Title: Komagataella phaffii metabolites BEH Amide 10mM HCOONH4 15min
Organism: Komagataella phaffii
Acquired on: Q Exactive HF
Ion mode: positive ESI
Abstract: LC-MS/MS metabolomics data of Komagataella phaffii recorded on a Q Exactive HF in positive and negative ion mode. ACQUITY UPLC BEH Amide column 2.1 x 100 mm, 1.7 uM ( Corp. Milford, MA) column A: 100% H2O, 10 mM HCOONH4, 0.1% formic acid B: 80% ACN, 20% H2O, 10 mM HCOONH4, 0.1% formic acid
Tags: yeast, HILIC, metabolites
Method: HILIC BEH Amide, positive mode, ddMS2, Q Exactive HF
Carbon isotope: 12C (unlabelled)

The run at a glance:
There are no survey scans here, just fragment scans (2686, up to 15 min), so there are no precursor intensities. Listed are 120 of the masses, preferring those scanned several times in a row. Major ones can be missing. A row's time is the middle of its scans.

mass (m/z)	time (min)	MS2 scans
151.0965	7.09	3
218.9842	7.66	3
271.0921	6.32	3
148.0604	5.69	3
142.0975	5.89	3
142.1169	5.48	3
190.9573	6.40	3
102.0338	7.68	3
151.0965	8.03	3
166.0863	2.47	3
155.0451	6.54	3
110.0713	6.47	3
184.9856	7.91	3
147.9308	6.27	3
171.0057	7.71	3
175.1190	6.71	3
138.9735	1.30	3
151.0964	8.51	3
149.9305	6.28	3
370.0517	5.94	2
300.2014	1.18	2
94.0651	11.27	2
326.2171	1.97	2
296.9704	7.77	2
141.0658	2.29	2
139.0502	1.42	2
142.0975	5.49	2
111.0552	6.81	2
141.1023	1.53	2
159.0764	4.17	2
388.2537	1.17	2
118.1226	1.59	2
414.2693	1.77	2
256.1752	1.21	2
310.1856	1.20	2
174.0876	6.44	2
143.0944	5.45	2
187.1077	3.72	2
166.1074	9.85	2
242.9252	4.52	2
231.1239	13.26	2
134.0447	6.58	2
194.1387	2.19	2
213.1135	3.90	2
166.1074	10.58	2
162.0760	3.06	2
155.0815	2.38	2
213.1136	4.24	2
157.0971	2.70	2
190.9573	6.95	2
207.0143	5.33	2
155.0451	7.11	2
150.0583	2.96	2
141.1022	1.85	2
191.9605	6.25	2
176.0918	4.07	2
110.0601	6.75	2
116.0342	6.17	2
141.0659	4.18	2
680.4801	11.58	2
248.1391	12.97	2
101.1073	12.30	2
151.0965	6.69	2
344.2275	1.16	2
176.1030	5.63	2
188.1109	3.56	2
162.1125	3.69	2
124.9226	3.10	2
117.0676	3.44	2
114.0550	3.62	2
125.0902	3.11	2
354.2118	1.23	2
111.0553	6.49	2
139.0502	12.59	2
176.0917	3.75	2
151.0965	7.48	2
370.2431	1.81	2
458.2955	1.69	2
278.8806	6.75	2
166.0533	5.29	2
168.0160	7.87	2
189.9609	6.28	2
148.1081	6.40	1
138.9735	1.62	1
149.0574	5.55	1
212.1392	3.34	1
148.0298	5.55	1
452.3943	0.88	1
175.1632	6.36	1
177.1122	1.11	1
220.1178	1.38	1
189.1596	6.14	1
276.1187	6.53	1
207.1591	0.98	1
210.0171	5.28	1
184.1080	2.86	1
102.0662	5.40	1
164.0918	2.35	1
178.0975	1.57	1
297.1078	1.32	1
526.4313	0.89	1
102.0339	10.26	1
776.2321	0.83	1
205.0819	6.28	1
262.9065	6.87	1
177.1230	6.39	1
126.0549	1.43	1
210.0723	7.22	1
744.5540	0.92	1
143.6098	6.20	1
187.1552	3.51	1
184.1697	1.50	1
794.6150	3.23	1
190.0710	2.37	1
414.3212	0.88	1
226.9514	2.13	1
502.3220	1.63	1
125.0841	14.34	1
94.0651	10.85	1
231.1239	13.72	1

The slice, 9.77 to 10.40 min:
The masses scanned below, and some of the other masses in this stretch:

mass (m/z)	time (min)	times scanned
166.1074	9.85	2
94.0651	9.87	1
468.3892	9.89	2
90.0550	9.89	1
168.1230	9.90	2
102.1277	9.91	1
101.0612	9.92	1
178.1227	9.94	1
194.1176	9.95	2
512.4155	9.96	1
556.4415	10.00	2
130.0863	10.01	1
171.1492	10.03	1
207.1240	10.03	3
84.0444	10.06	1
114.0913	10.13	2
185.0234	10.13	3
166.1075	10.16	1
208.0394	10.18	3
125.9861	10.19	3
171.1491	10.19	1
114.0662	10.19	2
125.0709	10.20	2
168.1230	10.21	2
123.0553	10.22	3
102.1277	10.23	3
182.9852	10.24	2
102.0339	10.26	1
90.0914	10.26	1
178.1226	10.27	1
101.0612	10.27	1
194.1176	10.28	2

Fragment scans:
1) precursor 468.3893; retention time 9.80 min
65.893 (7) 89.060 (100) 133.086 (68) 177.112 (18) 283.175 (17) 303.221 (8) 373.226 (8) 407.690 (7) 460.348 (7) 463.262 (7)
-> Likely formula C24H50O7 ([M+NH4]+, ion C24H54NO7+). (p = 0.84). Class: Organooxygen compounds. A better scan would help confirm this.
Candidates for C24H50O7 [M+NH4]+, with the chance of each:
  Hexaethylene glycol monododecyl ether, CCCCCCCCCCCCOCCOCCOCCOCCOCCOCCO: 0.12
  CCCCCCCCCCC(C)OCCOCCOCCOCCOCCOCCO (in silico): 0.04
  CCCCCCCC(CCCC)OCCOCCOCCOCCOCCOCCO: 0.04
  other: 0.80

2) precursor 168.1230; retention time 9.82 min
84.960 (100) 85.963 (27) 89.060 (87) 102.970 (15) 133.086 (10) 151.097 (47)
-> Precursor loses NH3 to 151.097, H2O + NH3 to 133.086. The ion is C6H18NO4+. (p = 1.00) Class: Organooxygen compounds.

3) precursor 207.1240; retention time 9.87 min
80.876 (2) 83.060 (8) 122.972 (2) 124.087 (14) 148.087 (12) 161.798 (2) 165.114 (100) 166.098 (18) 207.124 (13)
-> Precursor loses C2H2O to 165.114. Fragments: 166.098 C8H12N3O+, 165.114 C8H13N4+. Likely formula C10H14N4O ([M+H]+, ion C10H15N4O+). (p = 0.81)

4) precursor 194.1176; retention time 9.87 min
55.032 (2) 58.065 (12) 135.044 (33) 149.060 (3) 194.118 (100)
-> Likely formula C11H15NO2 ([M+H]+, ion C11H16NO2+). (p = 0.93).
Candidates for C11H15NO2 [M+H]+, with the chance of each:
  1,3-Benzodioxolylbutanamine, CCC(N)Cc1ccc2c(c1)OCO2: 0.12
  other: 0.88

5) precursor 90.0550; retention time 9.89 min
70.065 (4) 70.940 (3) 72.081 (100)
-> Tentative composition C3H8NO2+. Much of the strong signal is not assigned to this ion.

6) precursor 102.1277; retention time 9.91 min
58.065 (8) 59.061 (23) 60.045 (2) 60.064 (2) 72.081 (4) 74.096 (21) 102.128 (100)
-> Precursor loses C2H4 to 74.096. Assigned product ions: 74.096 C4H12N+, 58.065 C3H8N+. The ion is C6H16N+. (p = 0.97) Class: Organonitrogen compounds.

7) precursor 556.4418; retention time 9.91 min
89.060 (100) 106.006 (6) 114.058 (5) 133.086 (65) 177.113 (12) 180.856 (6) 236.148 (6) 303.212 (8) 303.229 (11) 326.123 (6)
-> [M+NH4]+ of C28H58O9; a weak lead is Octaethylene glycol monododecyl ether, CCCCCCCCCCCCOCCOCCOCCOCCOCCOCCOCCOCCO or something close to it. (p = 0.52). Class: Organooxygen compounds.
Candidates for C28H58O9 [M+NH4]+, with the chance of each:
  Octaethylene glycol monododecyl ether, CCCCCCCCCCCCOCCOCCOCCOCCOCCOCCOCCOCCO: 0.44
  other: 0.56

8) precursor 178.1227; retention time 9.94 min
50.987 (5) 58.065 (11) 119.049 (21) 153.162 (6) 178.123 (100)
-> Likely formula C11H15NO ([M+H]+, ion C11H16NO+). (p = 0.94).
Candidates, with the chance of each:
  [(E)-2-(4-hydroxyphenyl)ethenyl]-trimethylazanium, C[N+](C)(C)C=Cc1ccc(O)cc1 as [M]+: 0.14
  3-(dimethylamino)-1-phenylpropan-1-one, CN(C)CCC(=O)c1ccccc1 as [M+H]+: 0.03
  other: 0.83

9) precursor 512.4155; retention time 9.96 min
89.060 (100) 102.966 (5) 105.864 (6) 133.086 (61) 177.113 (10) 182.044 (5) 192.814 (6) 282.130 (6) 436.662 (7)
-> [M+NH4]+ of C26H54O8; a weak lead is Dodecylheptaglycol, CCCCCCCCCCCCOCCOCCOCCOCCOCCOCCOCCO or something close to it. (p = 0.52). Class: Organooxygen compounds.
Candidates for C26H54O8 [M+NH4]+, with the chance of each:
  Dodecylheptaglycol, CCCCCCCCCCCCOCCOCCOCCOCCOCCOCCOCCO: 0.34
  other: 0.66

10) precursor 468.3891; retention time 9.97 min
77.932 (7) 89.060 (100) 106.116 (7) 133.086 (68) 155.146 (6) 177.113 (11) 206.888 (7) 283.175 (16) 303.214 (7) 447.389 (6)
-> Likely formula C24H50O7 ([M+NH4]+, ion C24H54NO7+). (p = 0.87). Class: Organooxygen compounds.
Candidates for C24H50O7 [M+NH4]+, with the chance of each:
  Hexaethylene glycol monododecyl ether, CCCCCCCCCCCCOCCOCCOCCOCCOCCOCCO: 0.09
  CCCCCCCCCCC(C)OCCOCCOCCOCCOCCOCCO (in silico): 0.05
  CCCCCCCC(CCCC)OCCOCCOCCOCCOCCOCCO: 0.04
  other: 0.82

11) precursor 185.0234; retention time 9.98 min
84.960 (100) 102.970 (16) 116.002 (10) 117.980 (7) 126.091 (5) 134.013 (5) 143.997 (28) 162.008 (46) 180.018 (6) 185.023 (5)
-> Probably not a sample metabolite as such: calcium adduct ion, CaC5H9N2O3+. (p = 0.93)

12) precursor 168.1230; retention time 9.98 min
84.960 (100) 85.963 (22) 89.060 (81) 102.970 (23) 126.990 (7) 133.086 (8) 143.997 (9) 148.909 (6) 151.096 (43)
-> Precursor loses NH3 to 151.096. Assigned ions: 151.096 C6H15O4+, 89.060 C4H9O2+. The ion is C6H18NO4+. Much of the strong signal is not assigned to this ion.

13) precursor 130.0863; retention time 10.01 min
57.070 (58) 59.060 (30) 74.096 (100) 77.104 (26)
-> Likely formula C6H11NO2 ([M+H]+, ion C6H12NO2+). (p = 0.77)

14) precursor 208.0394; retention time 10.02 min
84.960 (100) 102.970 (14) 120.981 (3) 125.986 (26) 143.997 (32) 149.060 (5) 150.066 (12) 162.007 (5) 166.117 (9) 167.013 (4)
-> Probably not a sample metabolite as such: calcium adduct ion, CaC7H10N3O2+. (p = 0.80)

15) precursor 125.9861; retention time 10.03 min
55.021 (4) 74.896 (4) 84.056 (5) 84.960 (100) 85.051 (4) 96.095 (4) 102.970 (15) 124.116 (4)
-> Probably not a sample metabolite as such: calcium adduct ion, CaC3H4NO2+. (p = 0.85)

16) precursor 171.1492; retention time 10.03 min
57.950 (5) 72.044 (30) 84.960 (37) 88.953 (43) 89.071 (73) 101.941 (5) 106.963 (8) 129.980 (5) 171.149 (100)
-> Fragment formulas: 89.071 C3H9N2O+, 72.044 C3H6NO+. Likely formula C9H18N2O ([M+H]+, ion C9H19N2O+). (p = 0.82).
Candidates for C9H18N2O [M+H]+, with the chance of each:
  3-Cyclohexyl-1,1-dimethylurea, CN(C)C(=O)NC1CCCCC1: 0.25
  other: 0.75

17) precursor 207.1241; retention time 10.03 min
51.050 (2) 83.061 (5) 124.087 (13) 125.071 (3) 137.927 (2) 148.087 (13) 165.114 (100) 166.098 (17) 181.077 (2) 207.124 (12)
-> Precursor loses C2H2O to 165.114. Likely formula C10H14N4O ([M+H]+, ion C10H15N4O+). (p = 0.81)

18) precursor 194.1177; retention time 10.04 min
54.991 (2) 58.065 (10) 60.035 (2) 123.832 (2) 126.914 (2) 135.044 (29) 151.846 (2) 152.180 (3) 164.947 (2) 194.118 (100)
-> Peaks explained: 135.044 C8H7O2+, 58.065 C3H8N+. Likely formula C11H15NO2 ([M+H]+, ion C11H16NO2+). (p = 0.96).
Candidates for C11H15NO2 [M+H]+, with the chance of each:
  1,3-Benzodioxolylbutanamine, CCC(N)Cc1ccc2c(c1)OCO2: 0.13
  other: 0.87

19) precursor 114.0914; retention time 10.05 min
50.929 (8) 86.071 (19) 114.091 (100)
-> Tentative composition C6H12NO+. A better scan would help confirm this.

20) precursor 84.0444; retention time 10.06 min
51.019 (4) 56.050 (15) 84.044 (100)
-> Precursor loses CO to 56.050. Likely formula C4H5NO ([M+H]+, ion C4H6NO+). A better scan would help confirm this. (p = 0.85)

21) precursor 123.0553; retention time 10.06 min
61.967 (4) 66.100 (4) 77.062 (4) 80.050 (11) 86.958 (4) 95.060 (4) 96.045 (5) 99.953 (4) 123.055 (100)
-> Precursor loses HCN to 96.045, CO to 95.060, HNCO to 80.050. [M+H]+ of C6H6N2O; best candidate, uncertain: Nicotinamide, NC(=O)c1cccnc1. (p = 0.65). Class: Pyridines and derivatives.
Candidates for C6H6N2O [M+H]+, with the chance of each:
  Nicotinamide, NC(=O)c1cccnc1: 0.65
  Isonicotinamide, NC(=O)c1ccncc1: 0.09
  other: 0.26

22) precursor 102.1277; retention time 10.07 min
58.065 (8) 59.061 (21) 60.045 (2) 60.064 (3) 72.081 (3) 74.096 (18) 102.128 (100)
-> Precursor loses C2H4 to 74.096. The ion is C6H16N+. (p = 0.97) Class: Organonitrogen compounds.

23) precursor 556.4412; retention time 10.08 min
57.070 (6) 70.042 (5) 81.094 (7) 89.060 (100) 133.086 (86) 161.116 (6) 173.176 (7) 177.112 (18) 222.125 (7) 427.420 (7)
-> Fragments: 133.086 C6H13O3+, 89.060 C4H9O2+. [M+NH4]+ of C28H58O9; a weak lead is Octaethylene glycol monododecyl ether, CCCCCCCCCCCCOCCOCCOCCOCCOCCOCCOCCOCCO or something close to it. (p = 0.52). Class: Organooxygen compounds.
Candidates for C28H58O9 [M+NH4]+, with the chance of each:
  Octaethylene glycol monododecyl ether, CCCCCCCCCCCCOCCOCCOCCOCCOCCOCCOCCOCCO: 0.40
  other: 0.60

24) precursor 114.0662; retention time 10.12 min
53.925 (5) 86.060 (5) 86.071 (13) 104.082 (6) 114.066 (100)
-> Precursor loses CO to 86.071. Likely formula C4H7N3O ([M+H]+, ion C4H8N3O+).

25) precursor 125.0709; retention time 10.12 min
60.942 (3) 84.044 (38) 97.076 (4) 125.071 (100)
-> The ion is C6H9N2O+. (p = 0.98)

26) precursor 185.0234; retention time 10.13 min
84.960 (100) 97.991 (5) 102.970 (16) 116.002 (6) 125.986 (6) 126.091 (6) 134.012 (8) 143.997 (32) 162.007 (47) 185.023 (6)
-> Probably not a sample metabolite as such: calcium adduct ion, CaC5H9N2O3+. (p = 0.93)

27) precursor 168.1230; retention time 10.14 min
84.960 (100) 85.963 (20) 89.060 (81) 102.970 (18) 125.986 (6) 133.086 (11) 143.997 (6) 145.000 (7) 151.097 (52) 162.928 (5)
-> Precursor loses NH3 to 151.097, H2O + NH3 to 133.086. The ion is C6H18NO4+. (p = 1.00) Class: Organooxygen compounds.

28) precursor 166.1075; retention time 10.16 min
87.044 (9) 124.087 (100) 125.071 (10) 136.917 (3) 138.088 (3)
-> Low-mass fragments fit 124.087 C6H10N3+.

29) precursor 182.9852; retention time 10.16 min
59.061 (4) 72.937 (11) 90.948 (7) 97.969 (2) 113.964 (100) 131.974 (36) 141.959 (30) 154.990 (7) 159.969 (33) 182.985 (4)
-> Reads as inorganic or metal-containing ion. (p = 0.80)

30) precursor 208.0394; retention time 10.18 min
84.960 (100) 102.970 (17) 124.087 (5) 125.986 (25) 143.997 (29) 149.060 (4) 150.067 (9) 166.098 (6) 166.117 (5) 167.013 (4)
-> Reads as inorganic or metal-containing ion. (p = 0.80)

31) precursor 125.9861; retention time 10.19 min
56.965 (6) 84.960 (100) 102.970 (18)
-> Probably not a sample metabolite as such: calcium adduct ion, CaC3H4NO2+. (p = 0.65)

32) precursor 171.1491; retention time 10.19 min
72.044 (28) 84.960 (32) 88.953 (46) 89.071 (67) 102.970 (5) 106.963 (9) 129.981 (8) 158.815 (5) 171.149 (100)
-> Assigned ions: 89.071 C3H9N2O+, 72.044 C3H6NO+. Likely formula C9H18N2O ([M+H]+, ion C9H19N2O+). (p = 0.82).
Candidates for C9H18N2O [M+H]+, with the chance of each:
  3-Cyclohexyl-1,1-dimethylurea, CN(C)C(=O)NC1CCCCC1: 0.25
  other: 0.75

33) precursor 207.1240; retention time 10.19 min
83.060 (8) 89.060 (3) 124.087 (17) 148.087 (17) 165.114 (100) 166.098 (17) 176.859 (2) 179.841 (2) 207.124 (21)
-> Precursor loses C2H2O to 165.114. Likely formula C10H14N4O ([M+H]+, ion C10H15N4O+). (p = 0.81)

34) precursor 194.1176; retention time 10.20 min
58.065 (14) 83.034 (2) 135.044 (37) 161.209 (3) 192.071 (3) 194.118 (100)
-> Likely formula C11H15NO2 ([M+H]+, ion C11H16NO2+). (p = 0.93).
Candidates for C11H15NO2 [M+H]+, with the chance of each:
  1,3-Benzodioxolylbutanamine, CCC(N)Cc1ccc2c(c1)OCO2: 0.14
  other: 0.86

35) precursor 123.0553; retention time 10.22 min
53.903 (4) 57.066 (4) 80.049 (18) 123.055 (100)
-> Likely formula C6H6N2O ([M+H]+, ion C6H7N2O+). (p = 0.98).
Candidates for C6H6N2O [M+H]+, with the chance of each:
  Nicotinamide, NC(=O)c1cccnc1: 0.48
  Isonicotinamide, NC(=O)c1ccncc1: 0.12
  4H-pyrrolo[1,2-e][1,2,5]oxadiazine, C1=NOc2cccn2C1: 0.06
  other: 0.34

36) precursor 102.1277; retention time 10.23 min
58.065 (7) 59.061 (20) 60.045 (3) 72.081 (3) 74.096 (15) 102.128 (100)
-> Precursor loses C2H4 to 74.096. Likely formula C6H15N ([M+H]+, ion C6H16N+). (p = 0.85). Class: Organonitrogen compounds.
Candidates for C6H15N [M+H]+, with the chance of each:
  Triethylamine, CCN(CC)CC: 0.36
  hexylamine, CCCCCCN: 0.03
  other: 0.61

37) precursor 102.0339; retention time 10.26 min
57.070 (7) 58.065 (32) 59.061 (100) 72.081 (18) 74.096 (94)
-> Unassigned.

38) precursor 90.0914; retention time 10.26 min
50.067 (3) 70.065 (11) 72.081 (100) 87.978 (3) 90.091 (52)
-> Likely formula C4H11NO ([M+H]+, ion C4H12NO+). (p = 0.98). Class: Organonitrogen compounds.
Candidates for C4H11NO [M+H]+, with the chance of each:
  Dimethylethanolamine, CN(C)CCO: 0.41
  2-(ethylamino)ethanol, CCNCCO: 0.08
  propan-2-yloxymethanamine, CC(C)OCN: 0.03
  other: 0.48

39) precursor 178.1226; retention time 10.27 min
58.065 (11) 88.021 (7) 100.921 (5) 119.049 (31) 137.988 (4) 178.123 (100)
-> Fragment formulas: 119.049 C8H7O+, 58.065 C3H8N+. Likely formula C11H15NO ([M+H]+, ion C11H16NO+). (p = 0.94)

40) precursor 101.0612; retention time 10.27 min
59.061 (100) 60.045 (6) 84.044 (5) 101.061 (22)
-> No confident match or formula.

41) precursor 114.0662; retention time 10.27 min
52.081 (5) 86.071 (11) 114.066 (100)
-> Precursor loses CO to 86.071. Likely formula C4H7N3O ([M+H]+, ion C4H8N3O+). A better scan would help confirm this. (p = 0.86).
Candidates for C4H7N3O [M+H]+, with the chance of each:
  Creatinine, Cn1cc(O)nc1N: 0.15
  other: 0.85

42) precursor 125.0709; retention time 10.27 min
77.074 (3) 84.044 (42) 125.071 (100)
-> The ion is C6H9N2O+. A better scan would help confirm this. (p = 0.96)

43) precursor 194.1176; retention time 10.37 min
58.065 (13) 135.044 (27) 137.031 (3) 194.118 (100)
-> Likely formula C11H15NO2 ([M+H]+, ion C11H16NO2+). (p = 0.94).
Candidates for C11H15NO2 [M+H]+, with the chance of each:
  1,3-Benzodioxolylbutanamine, CCC(N)Cc1ccc2c(c1)OCO2: 0.26
  3-[[ethyl(methyl)amino]methyl]benzoic acid, CCN(C)Cc1cccc(C(=O)O)c1: 0.05
  other: 0.69

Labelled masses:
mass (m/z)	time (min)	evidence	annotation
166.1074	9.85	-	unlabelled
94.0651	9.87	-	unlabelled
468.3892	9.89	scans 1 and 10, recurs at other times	probably C24H50O7 [M+NH4]+ (perhaps background, or a peak's tail)
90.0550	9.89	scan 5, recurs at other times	tentatively C3H8NO2+ (the spectrum may be mixed) (perhaps background, or a peak's tail)
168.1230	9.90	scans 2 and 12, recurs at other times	C6H18NO4+ (perhaps background, or a peak's tail)
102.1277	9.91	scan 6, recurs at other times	C6H16N+ (perhaps background, or a peak's tail)
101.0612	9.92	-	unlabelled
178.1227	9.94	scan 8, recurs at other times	probably C11H15NO [M+H]+ (perhaps background, or a peak's tail)
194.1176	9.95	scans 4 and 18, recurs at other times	probably C11H15NO2 [M+H]+ (perhaps background, or a peak's tail)
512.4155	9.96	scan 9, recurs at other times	tentatively Dodecylheptaglycol or an isomer, C26H54O8 [M+NH4]+, usually a lab contaminant (perhaps background, or a peak's tail)
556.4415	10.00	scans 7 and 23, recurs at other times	tentatively Octaethylene glycol monododecyl ether or an isomer, C28H58O9 [M+NH4]+, usually a lab contaminant (perhaps background, or a peak's tail)
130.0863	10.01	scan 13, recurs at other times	probably C6H11NO2 [M+H]+ (perhaps background, or a peak's tail)
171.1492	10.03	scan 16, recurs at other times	probably C9H18N2O [M+H]+ (perhaps background, or a peak's tail)
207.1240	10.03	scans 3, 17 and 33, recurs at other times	probably C10H14N4O [M+H]+ (perhaps background, or a peak's tail)
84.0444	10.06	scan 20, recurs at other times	probably C4H5NO [M+H]+ (perhaps background, or a peak's tail)
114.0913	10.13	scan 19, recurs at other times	tentatively C6H12NO+ (perhaps background, or a peak's tail)
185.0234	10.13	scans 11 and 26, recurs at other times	probably a calcium adduct ion (perhaps background, or a peak's tail)
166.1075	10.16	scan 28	unlabelled
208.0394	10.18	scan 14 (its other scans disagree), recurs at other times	probably a calcium adduct ion (perhaps background, or a peak's tail)
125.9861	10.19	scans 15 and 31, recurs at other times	probably a calcium adduct ion (perhaps background, or a peak's tail)
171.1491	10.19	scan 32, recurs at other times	probably C9H18N2O [M+H]+ (perhaps background, or a peak's tail)
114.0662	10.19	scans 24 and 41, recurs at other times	probably C4H7N3O [M+H]+ (perhaps background, or a peak's tail)
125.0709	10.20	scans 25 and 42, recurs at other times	C6H9N2O+ (perhaps background, or a peak's tail)
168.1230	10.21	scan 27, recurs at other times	C6H18NO4+ (perhaps background, or a peak's tail)
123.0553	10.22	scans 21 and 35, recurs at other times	tentatively Nicotinamide, C6H6N2O [M+H]+ (perhaps background, or a peak's tail)
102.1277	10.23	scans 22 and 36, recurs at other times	probably C6H15N [M+H]+ (perhaps background, or a peak's tail)
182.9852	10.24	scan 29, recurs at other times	probably an inorganic or metal-containing ion (perhaps background, or a peak's tail)
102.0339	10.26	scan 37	unlabelled
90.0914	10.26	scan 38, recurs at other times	probably C4H11NO [M+H]+ (perhaps background, or a peak's tail)
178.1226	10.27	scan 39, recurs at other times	probably C11H15NO [M+H]+ (perhaps background, or a peak's tail)
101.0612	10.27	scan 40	unlabelled
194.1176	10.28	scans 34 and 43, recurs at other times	probably C11H15NO2 [M+H]+ (perhaps background, or a peak's tail)